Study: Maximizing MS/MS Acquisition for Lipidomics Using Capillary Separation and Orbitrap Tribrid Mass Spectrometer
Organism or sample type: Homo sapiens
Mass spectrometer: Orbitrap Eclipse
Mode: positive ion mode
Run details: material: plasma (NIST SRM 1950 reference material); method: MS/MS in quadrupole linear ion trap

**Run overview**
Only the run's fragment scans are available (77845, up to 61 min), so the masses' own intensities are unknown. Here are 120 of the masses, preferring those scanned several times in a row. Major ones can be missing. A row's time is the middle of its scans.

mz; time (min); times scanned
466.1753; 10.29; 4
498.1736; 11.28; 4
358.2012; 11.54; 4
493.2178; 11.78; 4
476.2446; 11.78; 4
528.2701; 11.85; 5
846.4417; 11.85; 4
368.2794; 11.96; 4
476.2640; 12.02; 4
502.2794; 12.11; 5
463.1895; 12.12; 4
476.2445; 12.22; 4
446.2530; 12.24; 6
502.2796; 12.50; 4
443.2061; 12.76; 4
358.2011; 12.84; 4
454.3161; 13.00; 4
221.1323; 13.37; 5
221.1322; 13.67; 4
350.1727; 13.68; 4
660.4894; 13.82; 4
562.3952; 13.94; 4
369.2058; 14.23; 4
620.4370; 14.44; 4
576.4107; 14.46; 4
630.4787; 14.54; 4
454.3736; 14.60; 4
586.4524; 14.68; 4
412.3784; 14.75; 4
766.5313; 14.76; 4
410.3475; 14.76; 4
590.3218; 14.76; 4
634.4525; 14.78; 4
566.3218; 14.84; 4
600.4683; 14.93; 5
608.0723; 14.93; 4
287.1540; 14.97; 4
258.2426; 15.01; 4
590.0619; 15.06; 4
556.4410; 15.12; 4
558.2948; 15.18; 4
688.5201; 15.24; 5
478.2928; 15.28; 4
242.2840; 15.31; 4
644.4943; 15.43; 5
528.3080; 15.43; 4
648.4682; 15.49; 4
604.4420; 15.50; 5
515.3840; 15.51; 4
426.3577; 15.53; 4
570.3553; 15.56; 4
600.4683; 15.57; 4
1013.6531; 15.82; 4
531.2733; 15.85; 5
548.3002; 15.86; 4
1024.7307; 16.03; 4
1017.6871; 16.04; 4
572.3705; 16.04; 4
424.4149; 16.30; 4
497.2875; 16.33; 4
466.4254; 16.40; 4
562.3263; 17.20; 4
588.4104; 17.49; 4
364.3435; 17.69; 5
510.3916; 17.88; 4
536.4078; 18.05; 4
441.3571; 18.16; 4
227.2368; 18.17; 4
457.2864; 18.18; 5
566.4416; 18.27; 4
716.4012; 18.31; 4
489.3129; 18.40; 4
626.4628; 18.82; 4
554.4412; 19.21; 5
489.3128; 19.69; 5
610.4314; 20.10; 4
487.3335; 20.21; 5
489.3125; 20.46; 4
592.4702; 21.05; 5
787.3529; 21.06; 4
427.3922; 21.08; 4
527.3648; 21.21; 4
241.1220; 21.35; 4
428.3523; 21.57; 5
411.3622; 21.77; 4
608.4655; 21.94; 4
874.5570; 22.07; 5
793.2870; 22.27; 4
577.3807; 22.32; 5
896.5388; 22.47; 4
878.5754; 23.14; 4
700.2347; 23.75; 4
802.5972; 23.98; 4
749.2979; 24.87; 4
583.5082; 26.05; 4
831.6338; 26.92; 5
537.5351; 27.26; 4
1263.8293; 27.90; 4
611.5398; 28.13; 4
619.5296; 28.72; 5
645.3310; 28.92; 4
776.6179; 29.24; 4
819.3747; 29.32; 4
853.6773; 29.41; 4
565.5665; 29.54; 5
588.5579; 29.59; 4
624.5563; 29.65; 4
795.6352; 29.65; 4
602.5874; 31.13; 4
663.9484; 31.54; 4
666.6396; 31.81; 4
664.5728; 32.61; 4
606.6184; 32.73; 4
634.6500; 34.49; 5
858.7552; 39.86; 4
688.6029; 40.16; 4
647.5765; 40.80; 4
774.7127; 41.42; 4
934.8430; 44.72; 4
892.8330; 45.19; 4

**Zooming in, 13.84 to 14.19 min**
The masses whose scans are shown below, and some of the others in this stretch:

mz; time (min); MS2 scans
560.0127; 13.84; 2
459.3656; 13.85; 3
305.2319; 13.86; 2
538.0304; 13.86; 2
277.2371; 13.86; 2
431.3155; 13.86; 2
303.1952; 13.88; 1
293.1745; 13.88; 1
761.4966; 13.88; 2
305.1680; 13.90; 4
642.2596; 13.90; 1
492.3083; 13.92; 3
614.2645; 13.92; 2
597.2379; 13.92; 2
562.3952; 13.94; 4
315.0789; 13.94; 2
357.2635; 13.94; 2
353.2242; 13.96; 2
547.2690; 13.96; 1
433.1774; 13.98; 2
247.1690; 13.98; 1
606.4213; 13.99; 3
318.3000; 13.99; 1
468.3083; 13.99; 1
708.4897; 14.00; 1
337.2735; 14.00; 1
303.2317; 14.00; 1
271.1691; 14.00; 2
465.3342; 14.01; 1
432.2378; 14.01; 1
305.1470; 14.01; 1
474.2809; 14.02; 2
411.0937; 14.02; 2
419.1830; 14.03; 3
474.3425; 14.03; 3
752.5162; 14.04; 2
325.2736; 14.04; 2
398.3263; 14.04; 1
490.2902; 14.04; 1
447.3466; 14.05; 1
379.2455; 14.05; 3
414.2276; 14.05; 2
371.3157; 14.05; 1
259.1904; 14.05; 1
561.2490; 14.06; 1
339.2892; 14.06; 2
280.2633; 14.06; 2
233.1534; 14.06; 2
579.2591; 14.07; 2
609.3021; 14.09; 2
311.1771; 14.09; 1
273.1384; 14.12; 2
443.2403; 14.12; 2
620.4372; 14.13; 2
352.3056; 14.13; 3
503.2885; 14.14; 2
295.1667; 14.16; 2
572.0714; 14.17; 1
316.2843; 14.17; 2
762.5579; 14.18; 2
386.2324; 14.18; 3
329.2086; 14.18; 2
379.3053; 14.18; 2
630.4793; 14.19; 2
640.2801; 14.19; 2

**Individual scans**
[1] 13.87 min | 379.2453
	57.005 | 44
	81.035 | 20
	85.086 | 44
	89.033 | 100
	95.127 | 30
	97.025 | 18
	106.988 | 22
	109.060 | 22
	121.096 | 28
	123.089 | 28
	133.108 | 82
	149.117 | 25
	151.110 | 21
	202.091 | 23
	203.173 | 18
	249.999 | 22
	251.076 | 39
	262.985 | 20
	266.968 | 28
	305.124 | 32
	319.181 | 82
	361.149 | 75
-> No confident match or formula.

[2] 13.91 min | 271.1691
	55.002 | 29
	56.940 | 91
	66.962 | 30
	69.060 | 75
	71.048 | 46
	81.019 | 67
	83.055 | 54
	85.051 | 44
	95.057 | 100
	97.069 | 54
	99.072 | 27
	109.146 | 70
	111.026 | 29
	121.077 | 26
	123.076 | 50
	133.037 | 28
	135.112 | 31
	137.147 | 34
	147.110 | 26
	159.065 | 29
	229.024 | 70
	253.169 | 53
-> Unknown.

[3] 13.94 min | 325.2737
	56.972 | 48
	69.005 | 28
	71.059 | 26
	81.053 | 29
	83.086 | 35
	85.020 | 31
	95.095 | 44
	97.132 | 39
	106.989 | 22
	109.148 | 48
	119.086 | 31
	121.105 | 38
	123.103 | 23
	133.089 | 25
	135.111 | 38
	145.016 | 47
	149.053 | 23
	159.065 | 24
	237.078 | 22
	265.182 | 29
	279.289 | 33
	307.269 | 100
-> Tentative composition C20H37O3+. Some main peaks are unassigned, so the spectrum may be mixed.

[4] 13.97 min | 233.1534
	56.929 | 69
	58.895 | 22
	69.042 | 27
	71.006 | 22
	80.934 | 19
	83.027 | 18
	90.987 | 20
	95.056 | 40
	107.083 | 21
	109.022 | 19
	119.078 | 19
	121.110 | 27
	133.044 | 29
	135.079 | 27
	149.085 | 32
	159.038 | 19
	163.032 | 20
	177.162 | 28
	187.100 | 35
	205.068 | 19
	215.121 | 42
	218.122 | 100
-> No confident match or formula.

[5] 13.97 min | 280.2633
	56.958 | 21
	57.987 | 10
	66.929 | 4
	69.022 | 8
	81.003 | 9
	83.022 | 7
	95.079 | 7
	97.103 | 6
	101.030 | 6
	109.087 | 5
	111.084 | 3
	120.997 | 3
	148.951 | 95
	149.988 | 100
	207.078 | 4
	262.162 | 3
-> Tentative composition C18H34NO+. This ion alone may not settle the call. Some main peaks are unassigned, so the spectrum may be mixed.

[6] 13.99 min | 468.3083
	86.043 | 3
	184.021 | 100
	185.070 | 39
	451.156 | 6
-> Composition C22H47NO7P+; not identified further. A better scan would help confirm this. Some main peaks are unassigned, so the spectrum may be mixed.

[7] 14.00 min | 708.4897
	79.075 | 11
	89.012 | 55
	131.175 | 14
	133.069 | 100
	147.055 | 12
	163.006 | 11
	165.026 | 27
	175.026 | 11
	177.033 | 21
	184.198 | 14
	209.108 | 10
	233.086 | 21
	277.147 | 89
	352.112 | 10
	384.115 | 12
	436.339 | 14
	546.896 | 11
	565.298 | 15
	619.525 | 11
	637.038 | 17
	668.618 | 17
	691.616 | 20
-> Not annotated.

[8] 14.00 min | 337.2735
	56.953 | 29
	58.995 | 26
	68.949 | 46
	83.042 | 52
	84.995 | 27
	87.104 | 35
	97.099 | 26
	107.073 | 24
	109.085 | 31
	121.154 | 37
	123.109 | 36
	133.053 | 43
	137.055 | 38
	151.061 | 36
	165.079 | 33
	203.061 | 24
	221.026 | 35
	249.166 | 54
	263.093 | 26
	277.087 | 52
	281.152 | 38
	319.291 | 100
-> Tentative composition C21H37O3+.

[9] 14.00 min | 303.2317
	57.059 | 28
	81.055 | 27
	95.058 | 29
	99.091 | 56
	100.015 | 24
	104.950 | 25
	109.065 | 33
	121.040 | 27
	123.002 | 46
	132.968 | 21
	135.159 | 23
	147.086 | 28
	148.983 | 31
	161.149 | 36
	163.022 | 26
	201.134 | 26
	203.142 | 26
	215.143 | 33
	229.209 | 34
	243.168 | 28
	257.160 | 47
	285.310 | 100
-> Tentative composition C20H31O2+.

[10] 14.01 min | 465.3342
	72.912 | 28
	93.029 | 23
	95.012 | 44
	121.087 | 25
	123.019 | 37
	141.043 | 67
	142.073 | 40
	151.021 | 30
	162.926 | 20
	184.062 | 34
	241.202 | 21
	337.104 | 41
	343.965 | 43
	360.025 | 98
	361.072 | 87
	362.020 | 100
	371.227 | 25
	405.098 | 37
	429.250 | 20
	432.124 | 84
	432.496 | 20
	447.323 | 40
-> Precursor loses H2O to 447.323.

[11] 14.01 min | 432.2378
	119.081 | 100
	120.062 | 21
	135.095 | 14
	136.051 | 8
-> Tentative composition C24H34NO6+. This ion alone may not settle the call. Some main peaks are unassigned, so the spectrum may be mixed.

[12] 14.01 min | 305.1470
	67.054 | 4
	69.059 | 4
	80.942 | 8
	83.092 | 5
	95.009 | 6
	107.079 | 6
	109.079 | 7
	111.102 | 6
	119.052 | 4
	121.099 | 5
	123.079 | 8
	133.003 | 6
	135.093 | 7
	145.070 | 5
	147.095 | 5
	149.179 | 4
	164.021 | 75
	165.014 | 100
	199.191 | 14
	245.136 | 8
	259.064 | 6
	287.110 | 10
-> Tentative composition C14H22N2NaO4+. This ion alone may not settle the call.

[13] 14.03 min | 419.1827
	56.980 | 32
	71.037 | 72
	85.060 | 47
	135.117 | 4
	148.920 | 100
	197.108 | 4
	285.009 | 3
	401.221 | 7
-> Tentative composition C24H28NaO5+. This ion alone may not settle the call. Some main peaks are unassigned, so the spectrum may be mixed.

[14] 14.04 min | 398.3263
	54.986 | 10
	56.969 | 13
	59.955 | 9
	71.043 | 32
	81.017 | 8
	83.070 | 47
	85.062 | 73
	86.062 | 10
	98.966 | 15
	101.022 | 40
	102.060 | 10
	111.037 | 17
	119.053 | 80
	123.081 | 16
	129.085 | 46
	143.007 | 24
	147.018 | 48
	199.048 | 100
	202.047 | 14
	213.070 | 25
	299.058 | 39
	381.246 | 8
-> Tentative composition C23H44NO4+. Some main peaks are unassigned, so the spectrum may be mixed.

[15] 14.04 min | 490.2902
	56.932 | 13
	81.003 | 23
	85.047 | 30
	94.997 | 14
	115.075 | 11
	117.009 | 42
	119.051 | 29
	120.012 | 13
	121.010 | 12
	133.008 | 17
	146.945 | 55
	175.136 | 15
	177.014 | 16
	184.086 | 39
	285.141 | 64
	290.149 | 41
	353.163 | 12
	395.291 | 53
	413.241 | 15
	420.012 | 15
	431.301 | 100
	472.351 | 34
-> Tentative composition C22H46NNaO7P+. This ion alone may not settle the call.

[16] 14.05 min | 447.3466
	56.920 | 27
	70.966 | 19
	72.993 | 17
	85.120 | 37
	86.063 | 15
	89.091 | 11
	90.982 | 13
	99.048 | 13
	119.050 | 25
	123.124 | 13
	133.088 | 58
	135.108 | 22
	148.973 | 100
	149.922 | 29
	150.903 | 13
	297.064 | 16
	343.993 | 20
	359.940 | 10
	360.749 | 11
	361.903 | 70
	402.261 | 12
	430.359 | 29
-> Tentative composition C28H47O4+. Some main peaks are unassigned, so the spectrum may be mixed.

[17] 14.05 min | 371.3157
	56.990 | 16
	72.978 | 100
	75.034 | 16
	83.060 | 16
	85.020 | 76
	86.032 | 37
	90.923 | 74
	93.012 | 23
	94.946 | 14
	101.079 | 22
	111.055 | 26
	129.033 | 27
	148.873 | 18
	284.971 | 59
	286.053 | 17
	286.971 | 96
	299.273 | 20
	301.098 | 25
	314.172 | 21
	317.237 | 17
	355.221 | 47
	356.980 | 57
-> Tentative composition C22H43O4+. A better scan would help confirm this. Some main peaks are unassigned, so the spectrum may be mixed.

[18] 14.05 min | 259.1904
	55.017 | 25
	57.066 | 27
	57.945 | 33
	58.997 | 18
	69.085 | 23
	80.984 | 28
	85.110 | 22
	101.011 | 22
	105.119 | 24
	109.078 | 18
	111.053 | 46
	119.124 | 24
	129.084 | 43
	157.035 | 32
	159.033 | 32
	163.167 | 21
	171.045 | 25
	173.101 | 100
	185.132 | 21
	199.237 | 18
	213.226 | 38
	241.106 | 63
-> Tentative composition C14H27O4+. Some main peaks are unassigned, so the spectrum may be mixed.

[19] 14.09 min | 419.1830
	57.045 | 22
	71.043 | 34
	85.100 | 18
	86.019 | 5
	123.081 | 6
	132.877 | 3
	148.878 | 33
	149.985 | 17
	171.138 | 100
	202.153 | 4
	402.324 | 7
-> Tentative composition C24H28NaO5+. This ion alone may not settle the call. Confidence 0.88.
Peak assignments: m/z 85.100 C6H13+ | m/z 123.081 C8H11O+ | m/z 171.138 C10H19O2+

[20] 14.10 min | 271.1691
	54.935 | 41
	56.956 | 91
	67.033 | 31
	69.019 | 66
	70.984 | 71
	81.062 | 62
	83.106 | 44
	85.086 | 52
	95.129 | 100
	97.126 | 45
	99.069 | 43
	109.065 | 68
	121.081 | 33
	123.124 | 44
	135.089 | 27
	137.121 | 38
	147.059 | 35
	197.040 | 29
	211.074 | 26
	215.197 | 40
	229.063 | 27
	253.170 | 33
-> Unassigned.

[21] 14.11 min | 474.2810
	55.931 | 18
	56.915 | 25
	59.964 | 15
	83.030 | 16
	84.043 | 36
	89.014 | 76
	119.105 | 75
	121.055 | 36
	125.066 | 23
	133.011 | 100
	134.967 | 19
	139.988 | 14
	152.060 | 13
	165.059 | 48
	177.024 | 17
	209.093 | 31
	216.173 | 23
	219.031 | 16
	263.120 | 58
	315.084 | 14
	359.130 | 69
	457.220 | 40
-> No confident match or formula.

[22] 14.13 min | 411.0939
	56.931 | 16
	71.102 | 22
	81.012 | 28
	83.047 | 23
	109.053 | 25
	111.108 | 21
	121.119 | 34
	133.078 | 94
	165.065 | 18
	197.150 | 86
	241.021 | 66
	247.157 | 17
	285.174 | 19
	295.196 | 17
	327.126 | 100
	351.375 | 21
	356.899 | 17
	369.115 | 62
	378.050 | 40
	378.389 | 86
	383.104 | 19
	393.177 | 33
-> Unknown.

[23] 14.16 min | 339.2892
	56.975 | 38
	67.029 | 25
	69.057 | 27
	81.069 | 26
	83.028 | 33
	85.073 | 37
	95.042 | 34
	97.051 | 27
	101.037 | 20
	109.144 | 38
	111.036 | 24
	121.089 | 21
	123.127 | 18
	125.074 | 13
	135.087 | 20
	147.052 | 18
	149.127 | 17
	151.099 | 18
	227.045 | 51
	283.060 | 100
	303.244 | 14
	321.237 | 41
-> Not annotated.

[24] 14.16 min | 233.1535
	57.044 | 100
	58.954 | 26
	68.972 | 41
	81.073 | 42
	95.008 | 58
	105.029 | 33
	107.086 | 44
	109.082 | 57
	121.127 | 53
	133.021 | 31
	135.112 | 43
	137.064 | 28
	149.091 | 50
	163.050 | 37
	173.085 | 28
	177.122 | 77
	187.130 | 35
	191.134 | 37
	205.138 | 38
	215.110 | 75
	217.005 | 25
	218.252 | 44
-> Tentative composition C15H21O2+. Some main peaks are unassigned, so the spectrum may be mixed.

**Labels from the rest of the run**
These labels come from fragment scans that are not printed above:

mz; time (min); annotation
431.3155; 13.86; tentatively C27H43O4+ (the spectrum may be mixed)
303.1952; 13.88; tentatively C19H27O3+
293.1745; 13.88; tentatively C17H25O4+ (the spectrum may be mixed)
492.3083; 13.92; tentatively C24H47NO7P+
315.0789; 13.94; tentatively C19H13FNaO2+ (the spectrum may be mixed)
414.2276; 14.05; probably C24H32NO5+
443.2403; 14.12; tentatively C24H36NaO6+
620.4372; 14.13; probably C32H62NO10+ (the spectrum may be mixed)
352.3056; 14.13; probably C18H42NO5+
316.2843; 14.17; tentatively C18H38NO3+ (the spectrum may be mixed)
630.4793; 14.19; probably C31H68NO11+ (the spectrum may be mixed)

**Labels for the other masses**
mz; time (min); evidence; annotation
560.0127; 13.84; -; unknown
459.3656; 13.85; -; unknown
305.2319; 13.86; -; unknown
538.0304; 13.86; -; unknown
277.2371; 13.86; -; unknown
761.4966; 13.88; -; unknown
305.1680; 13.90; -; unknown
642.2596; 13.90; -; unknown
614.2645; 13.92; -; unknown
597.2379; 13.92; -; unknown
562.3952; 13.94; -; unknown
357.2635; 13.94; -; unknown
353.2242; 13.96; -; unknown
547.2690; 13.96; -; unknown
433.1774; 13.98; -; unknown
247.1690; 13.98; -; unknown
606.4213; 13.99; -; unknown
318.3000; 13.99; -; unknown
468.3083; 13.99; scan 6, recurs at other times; probably C22H47NO7P+ (the spectrum may be mixed) (perhaps background, or a peak's tail)
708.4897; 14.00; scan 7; unknown
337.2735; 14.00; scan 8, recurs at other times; tentatively C21H37O3+ (perhaps background, or a peak's tail)
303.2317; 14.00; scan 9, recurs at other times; tentatively C20H31O2+ (perhaps background, or a peak's tail)
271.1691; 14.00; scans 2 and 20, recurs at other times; unknown (perhaps background, or a peak's tail)
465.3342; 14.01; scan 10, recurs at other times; unknown (perhaps background, or a peak's tail)
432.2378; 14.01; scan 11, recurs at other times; tentatively C24H34NO6+ (the spectrum may be mixed) (perhaps background, or a peak's tail)
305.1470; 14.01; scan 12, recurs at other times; tentatively C14H22N2NaO4+ (perhaps background, or a peak's tail)
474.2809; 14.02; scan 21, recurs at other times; unknown (perhaps background, or a peak's tail)
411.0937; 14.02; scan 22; unknown
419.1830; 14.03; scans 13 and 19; tentatively C24H28NaO5+ (the spectrum may be mixed)
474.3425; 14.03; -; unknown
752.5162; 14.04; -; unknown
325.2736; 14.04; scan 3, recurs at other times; tentatively C20H37O3+ (the spectrum may be mixed) (perhaps background, or a peak's tail)
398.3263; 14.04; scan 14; tentatively C23H44NO4+ (the spectrum may be mixed)
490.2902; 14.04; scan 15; tentatively C22H46NNaO7P+
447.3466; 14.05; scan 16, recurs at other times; tentatively C28H47O4+ (the spectrum may be mixed) (perhaps background, or a peak's tail)
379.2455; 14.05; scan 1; unknown
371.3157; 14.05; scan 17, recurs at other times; tentatively C22H43O4+ (the spectrum may be mixed) (perhaps background, or a peak's tail)
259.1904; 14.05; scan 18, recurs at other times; tentatively C14H27O4+ (the spectrum may be mixed) (perhaps background, or a peak's tail)
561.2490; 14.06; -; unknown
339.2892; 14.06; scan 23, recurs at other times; unknown (perhaps background, or a peak's tail)
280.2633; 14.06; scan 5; tentatively C18H34NO+ (the spectrum may be mixed)
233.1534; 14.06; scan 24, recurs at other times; tentatively C15H21O2+ (the spectrum may be mixed) (perhaps background, or a peak's tail)
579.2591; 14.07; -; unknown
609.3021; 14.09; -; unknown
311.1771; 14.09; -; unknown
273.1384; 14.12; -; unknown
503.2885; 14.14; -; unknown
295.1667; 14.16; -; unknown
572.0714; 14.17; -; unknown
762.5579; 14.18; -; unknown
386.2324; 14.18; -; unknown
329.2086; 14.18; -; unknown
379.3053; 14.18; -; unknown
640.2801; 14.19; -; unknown